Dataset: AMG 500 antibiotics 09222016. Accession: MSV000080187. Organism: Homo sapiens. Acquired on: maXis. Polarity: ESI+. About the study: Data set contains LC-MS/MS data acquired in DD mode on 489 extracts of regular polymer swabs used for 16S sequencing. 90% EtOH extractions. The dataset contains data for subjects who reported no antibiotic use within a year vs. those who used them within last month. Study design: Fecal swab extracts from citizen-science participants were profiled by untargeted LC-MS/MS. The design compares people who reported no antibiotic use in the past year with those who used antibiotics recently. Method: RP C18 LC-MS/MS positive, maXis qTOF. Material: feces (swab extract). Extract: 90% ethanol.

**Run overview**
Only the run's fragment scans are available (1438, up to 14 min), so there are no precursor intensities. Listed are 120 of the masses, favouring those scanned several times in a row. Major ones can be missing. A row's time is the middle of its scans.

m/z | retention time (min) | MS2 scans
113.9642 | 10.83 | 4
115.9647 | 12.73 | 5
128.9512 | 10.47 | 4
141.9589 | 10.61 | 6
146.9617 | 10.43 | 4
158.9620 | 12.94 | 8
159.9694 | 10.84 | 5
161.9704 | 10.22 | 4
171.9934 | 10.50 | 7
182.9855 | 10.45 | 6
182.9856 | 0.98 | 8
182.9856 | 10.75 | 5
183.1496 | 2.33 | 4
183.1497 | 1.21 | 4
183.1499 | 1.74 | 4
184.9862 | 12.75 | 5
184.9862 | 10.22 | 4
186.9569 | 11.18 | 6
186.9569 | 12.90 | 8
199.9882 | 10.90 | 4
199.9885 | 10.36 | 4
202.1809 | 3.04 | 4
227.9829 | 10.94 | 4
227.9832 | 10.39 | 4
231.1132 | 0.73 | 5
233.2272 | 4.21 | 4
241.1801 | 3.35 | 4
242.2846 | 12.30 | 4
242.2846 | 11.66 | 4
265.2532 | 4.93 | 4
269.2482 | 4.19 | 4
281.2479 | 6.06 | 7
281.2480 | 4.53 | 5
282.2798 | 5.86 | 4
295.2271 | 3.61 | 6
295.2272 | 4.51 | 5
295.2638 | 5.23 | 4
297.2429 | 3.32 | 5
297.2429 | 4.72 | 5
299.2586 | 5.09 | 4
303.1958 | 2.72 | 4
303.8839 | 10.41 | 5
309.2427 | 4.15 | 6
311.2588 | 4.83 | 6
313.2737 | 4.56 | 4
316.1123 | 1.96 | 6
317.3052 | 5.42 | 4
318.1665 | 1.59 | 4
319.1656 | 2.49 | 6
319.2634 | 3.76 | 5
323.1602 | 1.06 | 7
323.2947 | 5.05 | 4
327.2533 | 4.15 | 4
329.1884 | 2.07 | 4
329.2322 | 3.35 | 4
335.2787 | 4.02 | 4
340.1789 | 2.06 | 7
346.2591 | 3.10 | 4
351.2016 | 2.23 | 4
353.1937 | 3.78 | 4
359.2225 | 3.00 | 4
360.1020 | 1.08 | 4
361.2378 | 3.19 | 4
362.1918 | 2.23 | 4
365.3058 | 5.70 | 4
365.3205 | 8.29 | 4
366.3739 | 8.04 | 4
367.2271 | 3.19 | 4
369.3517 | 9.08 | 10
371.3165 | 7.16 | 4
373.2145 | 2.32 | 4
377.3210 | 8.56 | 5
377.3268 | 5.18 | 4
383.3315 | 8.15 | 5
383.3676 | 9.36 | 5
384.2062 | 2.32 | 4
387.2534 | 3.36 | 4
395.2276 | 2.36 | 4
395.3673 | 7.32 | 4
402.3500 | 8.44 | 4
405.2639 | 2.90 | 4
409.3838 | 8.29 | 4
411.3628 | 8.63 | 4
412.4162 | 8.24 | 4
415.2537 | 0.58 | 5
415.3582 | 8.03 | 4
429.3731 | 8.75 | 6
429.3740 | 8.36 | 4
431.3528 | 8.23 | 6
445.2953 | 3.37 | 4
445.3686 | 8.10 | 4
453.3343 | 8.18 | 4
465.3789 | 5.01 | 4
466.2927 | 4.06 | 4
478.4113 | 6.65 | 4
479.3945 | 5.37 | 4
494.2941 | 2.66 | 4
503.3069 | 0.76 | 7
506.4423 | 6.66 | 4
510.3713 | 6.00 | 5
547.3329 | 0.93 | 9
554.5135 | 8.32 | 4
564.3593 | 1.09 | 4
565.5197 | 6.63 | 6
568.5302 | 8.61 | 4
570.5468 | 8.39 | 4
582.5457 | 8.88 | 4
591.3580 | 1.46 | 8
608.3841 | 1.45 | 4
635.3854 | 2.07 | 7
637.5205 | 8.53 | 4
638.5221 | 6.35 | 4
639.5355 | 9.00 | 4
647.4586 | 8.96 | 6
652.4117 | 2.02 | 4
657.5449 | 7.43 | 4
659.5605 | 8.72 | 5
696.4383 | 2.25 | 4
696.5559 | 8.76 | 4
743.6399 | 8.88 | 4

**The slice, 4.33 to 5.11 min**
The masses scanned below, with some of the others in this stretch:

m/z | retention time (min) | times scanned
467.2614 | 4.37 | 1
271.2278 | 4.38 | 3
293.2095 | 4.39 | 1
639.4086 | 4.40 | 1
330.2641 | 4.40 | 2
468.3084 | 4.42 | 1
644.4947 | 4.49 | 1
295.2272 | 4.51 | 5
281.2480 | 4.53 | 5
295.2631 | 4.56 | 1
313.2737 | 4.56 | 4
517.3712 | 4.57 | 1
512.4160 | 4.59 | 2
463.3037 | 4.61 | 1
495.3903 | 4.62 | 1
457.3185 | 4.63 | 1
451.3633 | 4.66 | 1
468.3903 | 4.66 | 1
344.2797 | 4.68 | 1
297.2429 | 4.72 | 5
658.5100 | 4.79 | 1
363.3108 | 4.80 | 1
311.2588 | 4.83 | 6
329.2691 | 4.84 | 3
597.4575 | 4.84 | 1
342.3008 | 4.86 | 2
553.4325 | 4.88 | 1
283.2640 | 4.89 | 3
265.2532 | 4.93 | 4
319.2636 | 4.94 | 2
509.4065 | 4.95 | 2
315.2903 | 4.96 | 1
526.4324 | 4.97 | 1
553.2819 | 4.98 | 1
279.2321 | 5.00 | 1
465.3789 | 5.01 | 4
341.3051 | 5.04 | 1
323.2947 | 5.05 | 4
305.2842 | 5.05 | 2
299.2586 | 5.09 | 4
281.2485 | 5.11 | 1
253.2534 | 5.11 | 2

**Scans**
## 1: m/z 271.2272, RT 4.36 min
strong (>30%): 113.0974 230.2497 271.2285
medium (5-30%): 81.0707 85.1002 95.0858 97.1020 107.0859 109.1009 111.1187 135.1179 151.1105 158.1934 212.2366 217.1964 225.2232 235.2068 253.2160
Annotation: Ion C16H31O3+, likely [M+H]+ of C16H30O3; structure open.

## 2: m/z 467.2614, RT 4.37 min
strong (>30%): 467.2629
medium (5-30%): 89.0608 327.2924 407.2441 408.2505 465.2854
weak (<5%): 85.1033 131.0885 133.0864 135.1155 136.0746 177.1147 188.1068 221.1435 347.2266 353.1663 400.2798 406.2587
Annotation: Ion formula probably C23H40NaO8+.

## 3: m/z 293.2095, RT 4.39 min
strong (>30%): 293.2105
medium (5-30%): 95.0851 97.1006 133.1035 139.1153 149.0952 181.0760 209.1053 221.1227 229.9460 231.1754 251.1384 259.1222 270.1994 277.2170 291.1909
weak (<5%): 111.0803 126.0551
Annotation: Elutes with scan 1, and the two masses fit one molecule, C16H30O3, as [M+H]+ there and [M+Na]+ here. From this scan alone: Small ions: 97.1006 C7H13+, 95.0851 C7H11+. Formula: undetermined. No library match.

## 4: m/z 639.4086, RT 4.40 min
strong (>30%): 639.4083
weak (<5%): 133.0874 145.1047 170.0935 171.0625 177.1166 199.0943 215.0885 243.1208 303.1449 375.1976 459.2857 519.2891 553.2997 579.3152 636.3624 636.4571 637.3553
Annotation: Ion formula probably C33H60NaO10+.

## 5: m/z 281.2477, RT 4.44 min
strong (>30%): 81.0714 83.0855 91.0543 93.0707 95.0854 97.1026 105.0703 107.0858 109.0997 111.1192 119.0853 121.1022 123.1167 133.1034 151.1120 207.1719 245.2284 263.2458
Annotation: Ion formula C18H33O2+; adduct and structure open.

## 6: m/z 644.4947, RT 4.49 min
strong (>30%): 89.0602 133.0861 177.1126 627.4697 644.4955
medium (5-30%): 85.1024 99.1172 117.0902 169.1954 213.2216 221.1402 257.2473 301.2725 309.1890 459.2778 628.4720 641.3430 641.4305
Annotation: Ion C32H70NO11+, likely [M+NH4]+ of C32H66O11; structure open. This scan alone may not settle the call.
Candidates for C32H66O11 [M+NH4]+, with the chance of each:
  CCCCCCCCCCCCOCCOCCOCCOCCOCCOCCOCCOCCOCCOCCO: 46%
  something else: 54%
Peak assignments:
  m/z 89.0602 C4H9O2+
  m/z 99.1172 C7H15+
  m/z 117.0902 C6H13O2+
  m/z 133.0861 C6H13O3+
  m/z 169.1954 C12H25+
  m/z 177.1126 C8H17O4+
  m/z 213.2216 C14H29O+
  m/z 221.1402 C13H19NO2+•
  m/z 257.2473 C16H33O2+
  m/z 627.4697 C32H67O11+ loss of NH3
  m/z 644.4955 precursor

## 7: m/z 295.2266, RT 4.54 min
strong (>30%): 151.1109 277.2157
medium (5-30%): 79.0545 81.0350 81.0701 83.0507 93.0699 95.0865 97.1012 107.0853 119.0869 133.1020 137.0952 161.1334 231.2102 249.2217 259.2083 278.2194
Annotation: Ion C18H31O3+, likely [M+H]+ of C18H30O3; structure open.
Peak assignments:
  m/z 79.0545 C6H7+
  m/z 81.0701 C6H9+
  m/z 93.0699 C7H9+
  m/z 95.0865 C7H11+
  m/z 97.1012 C7H13+ loss of C11H18O3
  m/z 107.0853 C8H11+ loss of C10H20O3
  m/z 133.1020 C10H13+ loss of C8H18O3
  m/z 161.1334 C12H17+ loss of C6H14O3
  m/z 231.2102 C17H27+ loss of CH2O2 + H2O
  m/z 249.2217 C17H29O+ loss of CH2O2
  m/z 277.2157 C18H29O2+ loss of H2O

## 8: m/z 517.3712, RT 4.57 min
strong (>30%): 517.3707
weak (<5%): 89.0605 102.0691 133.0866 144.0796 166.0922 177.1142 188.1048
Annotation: Ion C26H54NaO8+, likely [M+Na]+ of C26H54O8; structure open. Another ion of the same compound would help confirm this.
Peak assignments:
  m/z 89.0605 C4H9O2+
  m/z 133.0866 C6H13O3+
  m/z 517.3707 precursor

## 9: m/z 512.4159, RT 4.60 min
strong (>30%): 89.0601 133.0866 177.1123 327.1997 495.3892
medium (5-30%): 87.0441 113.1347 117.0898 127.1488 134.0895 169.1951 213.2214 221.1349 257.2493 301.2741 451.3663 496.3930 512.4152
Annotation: Elutes with scan 8, and together they fit one molecule, C26H54O8, as [M+Na]+ there and [M+NH4]+ here. [M+NH4]+ of C26H54O8; a weak lead is Dodecylheptaglycol, CCCCCCCCCCCCOCCOCCOCCOCCOCCOCCOCCO or something close to it. Likely class: Organooxygen compounds.
Peak assignments:
  m/z 87.0441 C4H7O2+
  m/z 89.0601 C4H9O2+
  m/z 127.1488 C9H19+
  m/z 133.0866 C6H13O3+
  m/z 169.1951 C12H25+
  m/z 177.1123 C8H17O4+
  m/z 213.2214 C14H29O+
  m/z 257.2493 C16H33O2+
  m/z 451.3663 C24H51O7+ loss of C2H7NO
  m/z 495.3892 C26H55O8+ loss of NH3
  m/z 512.4152 precursor

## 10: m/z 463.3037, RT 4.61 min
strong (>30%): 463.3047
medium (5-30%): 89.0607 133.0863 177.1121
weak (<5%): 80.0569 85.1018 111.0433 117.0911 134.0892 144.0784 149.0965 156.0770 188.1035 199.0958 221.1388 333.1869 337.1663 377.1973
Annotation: Ion C25H44NaO6+, likely [M+Na]+ of C25H44O6; structure open. Another ion of the same compound would help confirm this.
Peak assignments:
  m/z 85.1018 C6H13+
  m/z 111.0433 C6H7O2+
  m/z 117.0911 C6H13O2+
  m/z 149.0965 C10H13O+
  m/z 199.0958 C10H15O4+
  m/z 463.3047 precursor

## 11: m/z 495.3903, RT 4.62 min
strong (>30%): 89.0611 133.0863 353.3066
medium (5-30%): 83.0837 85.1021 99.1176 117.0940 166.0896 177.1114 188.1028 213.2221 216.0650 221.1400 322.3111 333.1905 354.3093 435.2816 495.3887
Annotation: Comes out with scan 9, and together they fit one molecule, C26H54O8, as [M+NH4]+ there and [M+H]+ here. The ion is then C26H55O8+.

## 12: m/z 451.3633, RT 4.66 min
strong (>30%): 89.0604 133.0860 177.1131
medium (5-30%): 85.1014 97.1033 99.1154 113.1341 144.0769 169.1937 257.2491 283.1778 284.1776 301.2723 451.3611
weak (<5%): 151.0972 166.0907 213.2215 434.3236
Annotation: [M+H]+ of C24H50O7; a weak lead is Hexaethylene glycol monododecyl ether, CCCCCCCCCCCCOCCOCCOCCOCCOCCOCCO or something close to it.
Peak assignments:
  m/z 85.1014 C6H13+
  m/z 151.0972 C6H15O4+
  m/z 213.2215 C14H29O+
  m/z 257.2491 C16H33O2+ loss of C8H18O5
  m/z 451.3611 precursor

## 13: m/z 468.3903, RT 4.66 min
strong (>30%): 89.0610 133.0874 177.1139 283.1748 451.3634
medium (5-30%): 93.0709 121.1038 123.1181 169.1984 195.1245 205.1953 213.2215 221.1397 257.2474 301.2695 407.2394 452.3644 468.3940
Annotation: Elutes with scan 12, and together they fit one molecule, C24H50O7, as [M+H]+ there and [M+NH4]+ here. That would make the ion C24H54NO7+.

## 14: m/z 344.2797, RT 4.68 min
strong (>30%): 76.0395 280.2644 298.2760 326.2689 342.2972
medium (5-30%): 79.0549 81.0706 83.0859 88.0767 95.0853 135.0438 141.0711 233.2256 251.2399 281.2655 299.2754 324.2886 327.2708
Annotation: Ion formula C19H38NO4+; adduct and structure open.
Peak assignments:
  m/z 76.0395 C2H6NO2+
  m/z 79.0549 C6H7+
  m/z 81.0706 C6H9+
  m/z 83.0859 C6H11+
  m/z 88.0767 C4H10NO+
  m/z 95.0853 C7H11+
  m/z 135.0438 C8H7O2+
  m/z 141.0711 C11H9+
  m/z 233.2256 C17H29+
  m/z 280.2644 C18H34NO+ loss of CH2O2 + H2O
  m/z 298.2760 C18H36NO2+ loss of CH2O2
  m/z 326.2689 C19H36NO3+ loss of H2O

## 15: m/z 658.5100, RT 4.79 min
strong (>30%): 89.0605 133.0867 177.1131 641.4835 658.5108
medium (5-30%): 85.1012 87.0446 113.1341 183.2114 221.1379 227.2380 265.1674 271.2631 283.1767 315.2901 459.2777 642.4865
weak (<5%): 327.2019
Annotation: [M+NH4]+ of C33H68O11; a weak lead is C13-Alcohol-10-ethoxylate, CCCCCCCCCCCCCOCCOCCOCCOCCOCCOCCOCCOCCOCCOCCO or something close to it.
Candidates for C33H68O11 [M+NH4]+, with the chance of each:
  C13-Alcohol-10-ethoxylate, CCCCCCCCCCCCCOCCOCCOCCOCCOCCOCCOCCOCCOCCOCCO: 40%
  CC(C)CCCCCCCCCCOCCOCCOCCOCCOCCOCCOCCOCCOCCOCCO: 7%
  something else: 53%
Peak assignments:
  m/z 85.1012 C6H13+
  m/z 87.0446 C4H7O2+
  m/z 89.0605 C4H9O2+
  m/z 133.0867 C6H13O3+
  m/z 177.1131 C8H17O4+
  m/z 183.2114 C13H27+
  m/z 221.1379 C10H21O5+
  m/z 227.2380 C15H31O+
  m/z 271.2631 C17H35O2+
  m/z 283.1767 C12H27O7+
  m/z 315.2901 C19H39O3+
  m/z 327.2019 C14H31O8+
  m/z 641.4835 C33H69O11+ loss of NH3
  m/z 658.5108 precursor

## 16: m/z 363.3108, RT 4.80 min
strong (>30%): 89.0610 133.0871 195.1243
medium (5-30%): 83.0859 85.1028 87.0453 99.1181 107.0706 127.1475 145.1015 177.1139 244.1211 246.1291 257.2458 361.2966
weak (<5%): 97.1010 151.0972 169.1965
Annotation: Ion formula C20H43O5+; adduct and structure open. This scan alone may not settle the call.

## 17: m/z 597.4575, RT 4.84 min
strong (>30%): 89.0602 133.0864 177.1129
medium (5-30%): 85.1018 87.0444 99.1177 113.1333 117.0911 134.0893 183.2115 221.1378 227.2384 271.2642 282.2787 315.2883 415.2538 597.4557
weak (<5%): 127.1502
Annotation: Ion C31H65O10+, likely [M+H]+ of C31H64O10; structure open. Likely class: Organooxygen compounds. This scan alone may not settle the call.
Candidates for C31H64O10 [M+H]+, with the chance of each:
  CCCCCCCCCCCCCOCCOCCOCCOCCOCCOCCOCCOCCOCCO: 21%
  CC(C)CCCCCCCCCCOCCOCCOCCOCCOCCOCCOCCOCCOCCO: 3%
  CCCCCCCCCCC(C)COCCOCCOCCOCCOCCOCCOCCOCCOCCO: 3%
  something else: 73%
Peak assignments:
  m/z 85.1018 C6H13+
  m/z 87.0444 C4H7O2+
  m/z 89.0602 C4H9O2+
  m/z 99.1177 C7H15+
  m/z 113.1333 C8H17+
  m/z 117.0911 C6H13O2+
  m/z 133.0864 C6H13O3+
  m/z 177.1129 C8H17O4+
  m/z 183.2115 C13H27+
  m/z 221.1378 C10H21O5+
  m/z 227.2384 C15H31O+
  m/z 271.2642 C17H35O2+
  m/z 315.2883 C19H39O3+
  m/z 415.2538 C18H39O10+ loss of C13H26
  m/z 597.4557 precursor

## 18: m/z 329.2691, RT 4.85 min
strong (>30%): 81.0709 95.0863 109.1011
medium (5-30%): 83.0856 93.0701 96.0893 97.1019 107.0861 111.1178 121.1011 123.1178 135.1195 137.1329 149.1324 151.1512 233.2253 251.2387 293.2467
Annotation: [M+H]+ of C19H36O4; a weak lead is Avocadene 1-acetate, C=CCCCCCCCCCCCC(O)CC(O)COC(C)=O or something close to it. Likely class: Fatty Acyls.
Peak assignments:
  m/z 81.0709 C6H9+
  m/z 83.0856 C6H11+
  m/z 93.0701 C7H9+
  m/z 95.0863 C7H11+
  m/z 97.1019 C7H13+
  m/z 107.0861 C8H11+
  m/z 109.1011 C8H13+
  m/z 111.1178 C8H15+
  m/z 121.1011 C9H13+
  m/z 123.1178 C9H15+
  m/z 137.1329 C10H17+ loss of C9H20O4
  m/z 149.1324 C11H17+
  m/z 251.2387 C17H31O+ loss of C2H6O3
  m/z 293.2467 C19H33O2+ loss of 2 H2O

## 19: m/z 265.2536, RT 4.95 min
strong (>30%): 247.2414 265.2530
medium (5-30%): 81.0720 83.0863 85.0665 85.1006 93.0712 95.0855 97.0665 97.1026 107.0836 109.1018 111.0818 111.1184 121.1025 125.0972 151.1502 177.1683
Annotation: Ion formula C18H33O+; adduct and structure open. This scan alone may not settle the call.

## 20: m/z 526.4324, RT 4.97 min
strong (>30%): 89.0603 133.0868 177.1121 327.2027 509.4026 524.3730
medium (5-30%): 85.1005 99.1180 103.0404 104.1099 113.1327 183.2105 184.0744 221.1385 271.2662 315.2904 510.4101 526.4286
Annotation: Ion C27H60NO8+, likely [M+NH4]+ of C27H56O8; structure open.
Candidates for C27H56O8 [M+NH4]+, with the chance of each:
  CCCCCCCCCCCCCOCCOCCOCCOCCOCCOCCOCCO: 35%
  CC(C)CCCCCCCCCCOCCOCCOCCOCCOCCOCCOCCO: 11%
  something else: 54%
Peak assignments:
  m/z 85.1005 C6H13+
  m/z 99.1180 C7H15+
  m/z 113.1327 C8H17+
  m/z 183.2105 C13H27+
  m/z 327.2027 C14H31O8+ loss of C13H29N
  m/z 526.4286 precursor

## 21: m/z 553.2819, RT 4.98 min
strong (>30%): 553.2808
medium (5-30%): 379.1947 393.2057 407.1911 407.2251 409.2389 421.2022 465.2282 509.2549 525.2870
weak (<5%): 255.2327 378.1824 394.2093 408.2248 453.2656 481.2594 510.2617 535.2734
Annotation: Precursor loses H2O to 535.2734, CO to 525.2870, C6H10O4 to 407.2251. Formula: undetermined. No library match.

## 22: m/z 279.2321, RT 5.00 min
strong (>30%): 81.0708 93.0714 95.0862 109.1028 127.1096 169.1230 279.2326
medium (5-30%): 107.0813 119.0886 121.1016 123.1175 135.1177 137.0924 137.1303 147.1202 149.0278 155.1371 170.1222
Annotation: Small ions: 169.1230 C10H17O2+, 135.1177 C10H15+, 123.1175 C9H15+, 121.1016 C9H13+, 95.0862 C7H11+, 81.0708 C6H9+. Formula: undetermined. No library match.

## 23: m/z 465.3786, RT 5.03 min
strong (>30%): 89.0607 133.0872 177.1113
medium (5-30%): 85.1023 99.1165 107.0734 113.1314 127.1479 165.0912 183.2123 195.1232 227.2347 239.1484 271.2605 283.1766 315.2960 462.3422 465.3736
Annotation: Ion C25H53O7+, likely [M+H]+ of C25H52O7; structure open. Likely class: Organooxygen compounds. This scan alone may not settle the call.
Peak assignments:
  m/z 85.1023 C6H13+
  m/z 99.1165 C7H15+
  m/z 127.1479 C9H19+
  m/z 165.0912 C10H13O2+
  m/z 195.1232 C8H19O5+
  m/z 239.1484 C10H23O6+
  m/z 283.1766 C12H27O7+ loss of C13H26

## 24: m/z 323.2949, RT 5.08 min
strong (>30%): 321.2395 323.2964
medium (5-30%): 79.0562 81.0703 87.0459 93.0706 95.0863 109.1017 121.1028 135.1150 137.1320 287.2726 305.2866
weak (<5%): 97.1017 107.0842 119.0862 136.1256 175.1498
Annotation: Ion formula C21H39O2+; adduct and structure open. This scan alone may not settle the call. Much of the strong signal is not assigned to this ion.

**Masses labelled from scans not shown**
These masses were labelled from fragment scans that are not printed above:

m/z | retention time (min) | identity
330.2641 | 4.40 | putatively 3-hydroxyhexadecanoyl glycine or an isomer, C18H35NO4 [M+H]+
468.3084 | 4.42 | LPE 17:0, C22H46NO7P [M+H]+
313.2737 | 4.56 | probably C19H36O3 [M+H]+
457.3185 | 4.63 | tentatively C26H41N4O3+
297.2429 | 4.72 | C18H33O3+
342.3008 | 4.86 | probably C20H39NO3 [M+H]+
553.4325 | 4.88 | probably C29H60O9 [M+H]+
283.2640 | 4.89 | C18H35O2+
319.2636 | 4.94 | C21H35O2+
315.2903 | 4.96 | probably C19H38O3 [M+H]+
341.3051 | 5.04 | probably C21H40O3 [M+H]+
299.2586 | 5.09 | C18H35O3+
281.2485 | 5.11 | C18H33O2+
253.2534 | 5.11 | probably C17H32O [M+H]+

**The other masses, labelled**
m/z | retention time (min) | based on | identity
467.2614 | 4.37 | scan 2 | tentatively C23H40NaO8+
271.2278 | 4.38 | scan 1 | probably C16H30O3 [M+H]+
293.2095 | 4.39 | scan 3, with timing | probably [M+Na]+ of the molecule that gives 271.2278 (C16H30O3)
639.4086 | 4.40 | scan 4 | tentatively C33H60NaO10+
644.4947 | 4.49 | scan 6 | probably C32H66O11 [M+NH4]+
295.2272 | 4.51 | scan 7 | probably C18H30O3 [M+H]+
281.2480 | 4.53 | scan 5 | probably C18H33O2+
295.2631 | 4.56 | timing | probably [M+H-H2O]+ of the molecule that gives 313.2737 (C19H36O3)
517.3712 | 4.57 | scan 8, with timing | probably [M+Na]+ of the molecule that gives 512.4160 (tentatively Dodecylheptaglycol or an isomer), usually a lab contaminant
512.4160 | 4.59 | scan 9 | tentatively Dodecylheptaglycol or an isomer, C26H54O8 [M+NH4]+, usually a lab contaminant
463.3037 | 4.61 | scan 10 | probably C25H44O6 [M+Na]+
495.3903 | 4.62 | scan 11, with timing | probably [M+H]+ of the molecule that gives 512.4160 (tentatively Dodecylheptaglycol or an isomer), usually a lab contaminant
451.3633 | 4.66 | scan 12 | tentatively Hexaethylene glycol monododecyl ether or an isomer, C24H50O7 [M+H]+, usually a lab contaminant
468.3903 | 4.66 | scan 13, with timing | probably [M+NH4]+ of the molecule that gives 451.3633 (tentatively Hexaethylene glycol monododecyl ether or an isomer), usually a lab contaminant
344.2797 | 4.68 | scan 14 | C19H38NO4+
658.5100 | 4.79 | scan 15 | tentatively C13-Alcohol-10-ethoxylate or an isomer, C33H68O11 [M+NH4]+, usually a lab contaminant
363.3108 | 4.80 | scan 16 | probably C20H43O5+
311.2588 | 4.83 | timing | probably [M+H-H2O]+ of the molecule that gives 329.2691 (tentatively Avocadene 1-acetate or an isomer)
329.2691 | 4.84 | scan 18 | tentatively Avocadene 1-acetate or an isomer, C19H36O4 [M+H]+
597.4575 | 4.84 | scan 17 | probably C31H64O10 [M+H]+
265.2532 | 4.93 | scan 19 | probably C18H33O+
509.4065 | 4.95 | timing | probably [M+H]+ of the molecule that gives 526.4324 (C27H56O8)
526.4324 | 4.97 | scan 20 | probably C27H56O8 [M+NH4]+
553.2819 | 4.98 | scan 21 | unlabelled
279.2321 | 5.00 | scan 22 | unlabelled
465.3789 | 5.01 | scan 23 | probably C25H52O7 [M+H]+
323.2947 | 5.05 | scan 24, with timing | probably [M+H-H2O]+ of the molecule that gives 341.3051 (C21H40O3)
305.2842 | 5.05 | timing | probably [M+H-2H2O]+ of the molecule that gives 341.3051 (C21H40O3)

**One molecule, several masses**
- At 4.38 min, 2 masses probably come from one molecule, C16H30O3: 271.2278 [M+H]+ and 293.2095 [M+Na]+.
- At 4.56 min, 2 masses probably come from one molecule, C19H36O3: 313.2737 [M+H]+ and 295.2631 [M+H-H2O]+.
- At 4.59 min, 3 masses probably come from one molecule, tentatively Dodecylheptaglycol or an isomer (C26H54O8), usually a lab contaminant: 512.4160 [M+NH4]+, 495.3903 [M+H]+ and 517.3712 [M+Na]+.
- At 4.66 min, 2 masses probably come from one molecule, tentatively Hexaethylene glycol monododecyl ether or an isomer (C24H50O7), usually a lab contaminant: 451.3633 [M+H]+ and 468.3903 [M+NH4]+.
- At 4.84 min, 2 masses probably come from one molecule, tentatively Avocadene 1-acetate or an isomer (C19H36O4): 329.2691 [M+H]+ and 311.2588 [M+H-H2O]+.
- At 4.97 min, 2 masses probably come from one molecule, C27H56O8: 526.4324 [M+NH4]+ and 509.4065 [M+H]+.
- At 5.04 min, 3 masses probably come from one molecule, C21H40O3: 341.3051 [M+H]+, 323.2947 [M+H-H2O]+ and 305.2842 [M+H-2H2O]+.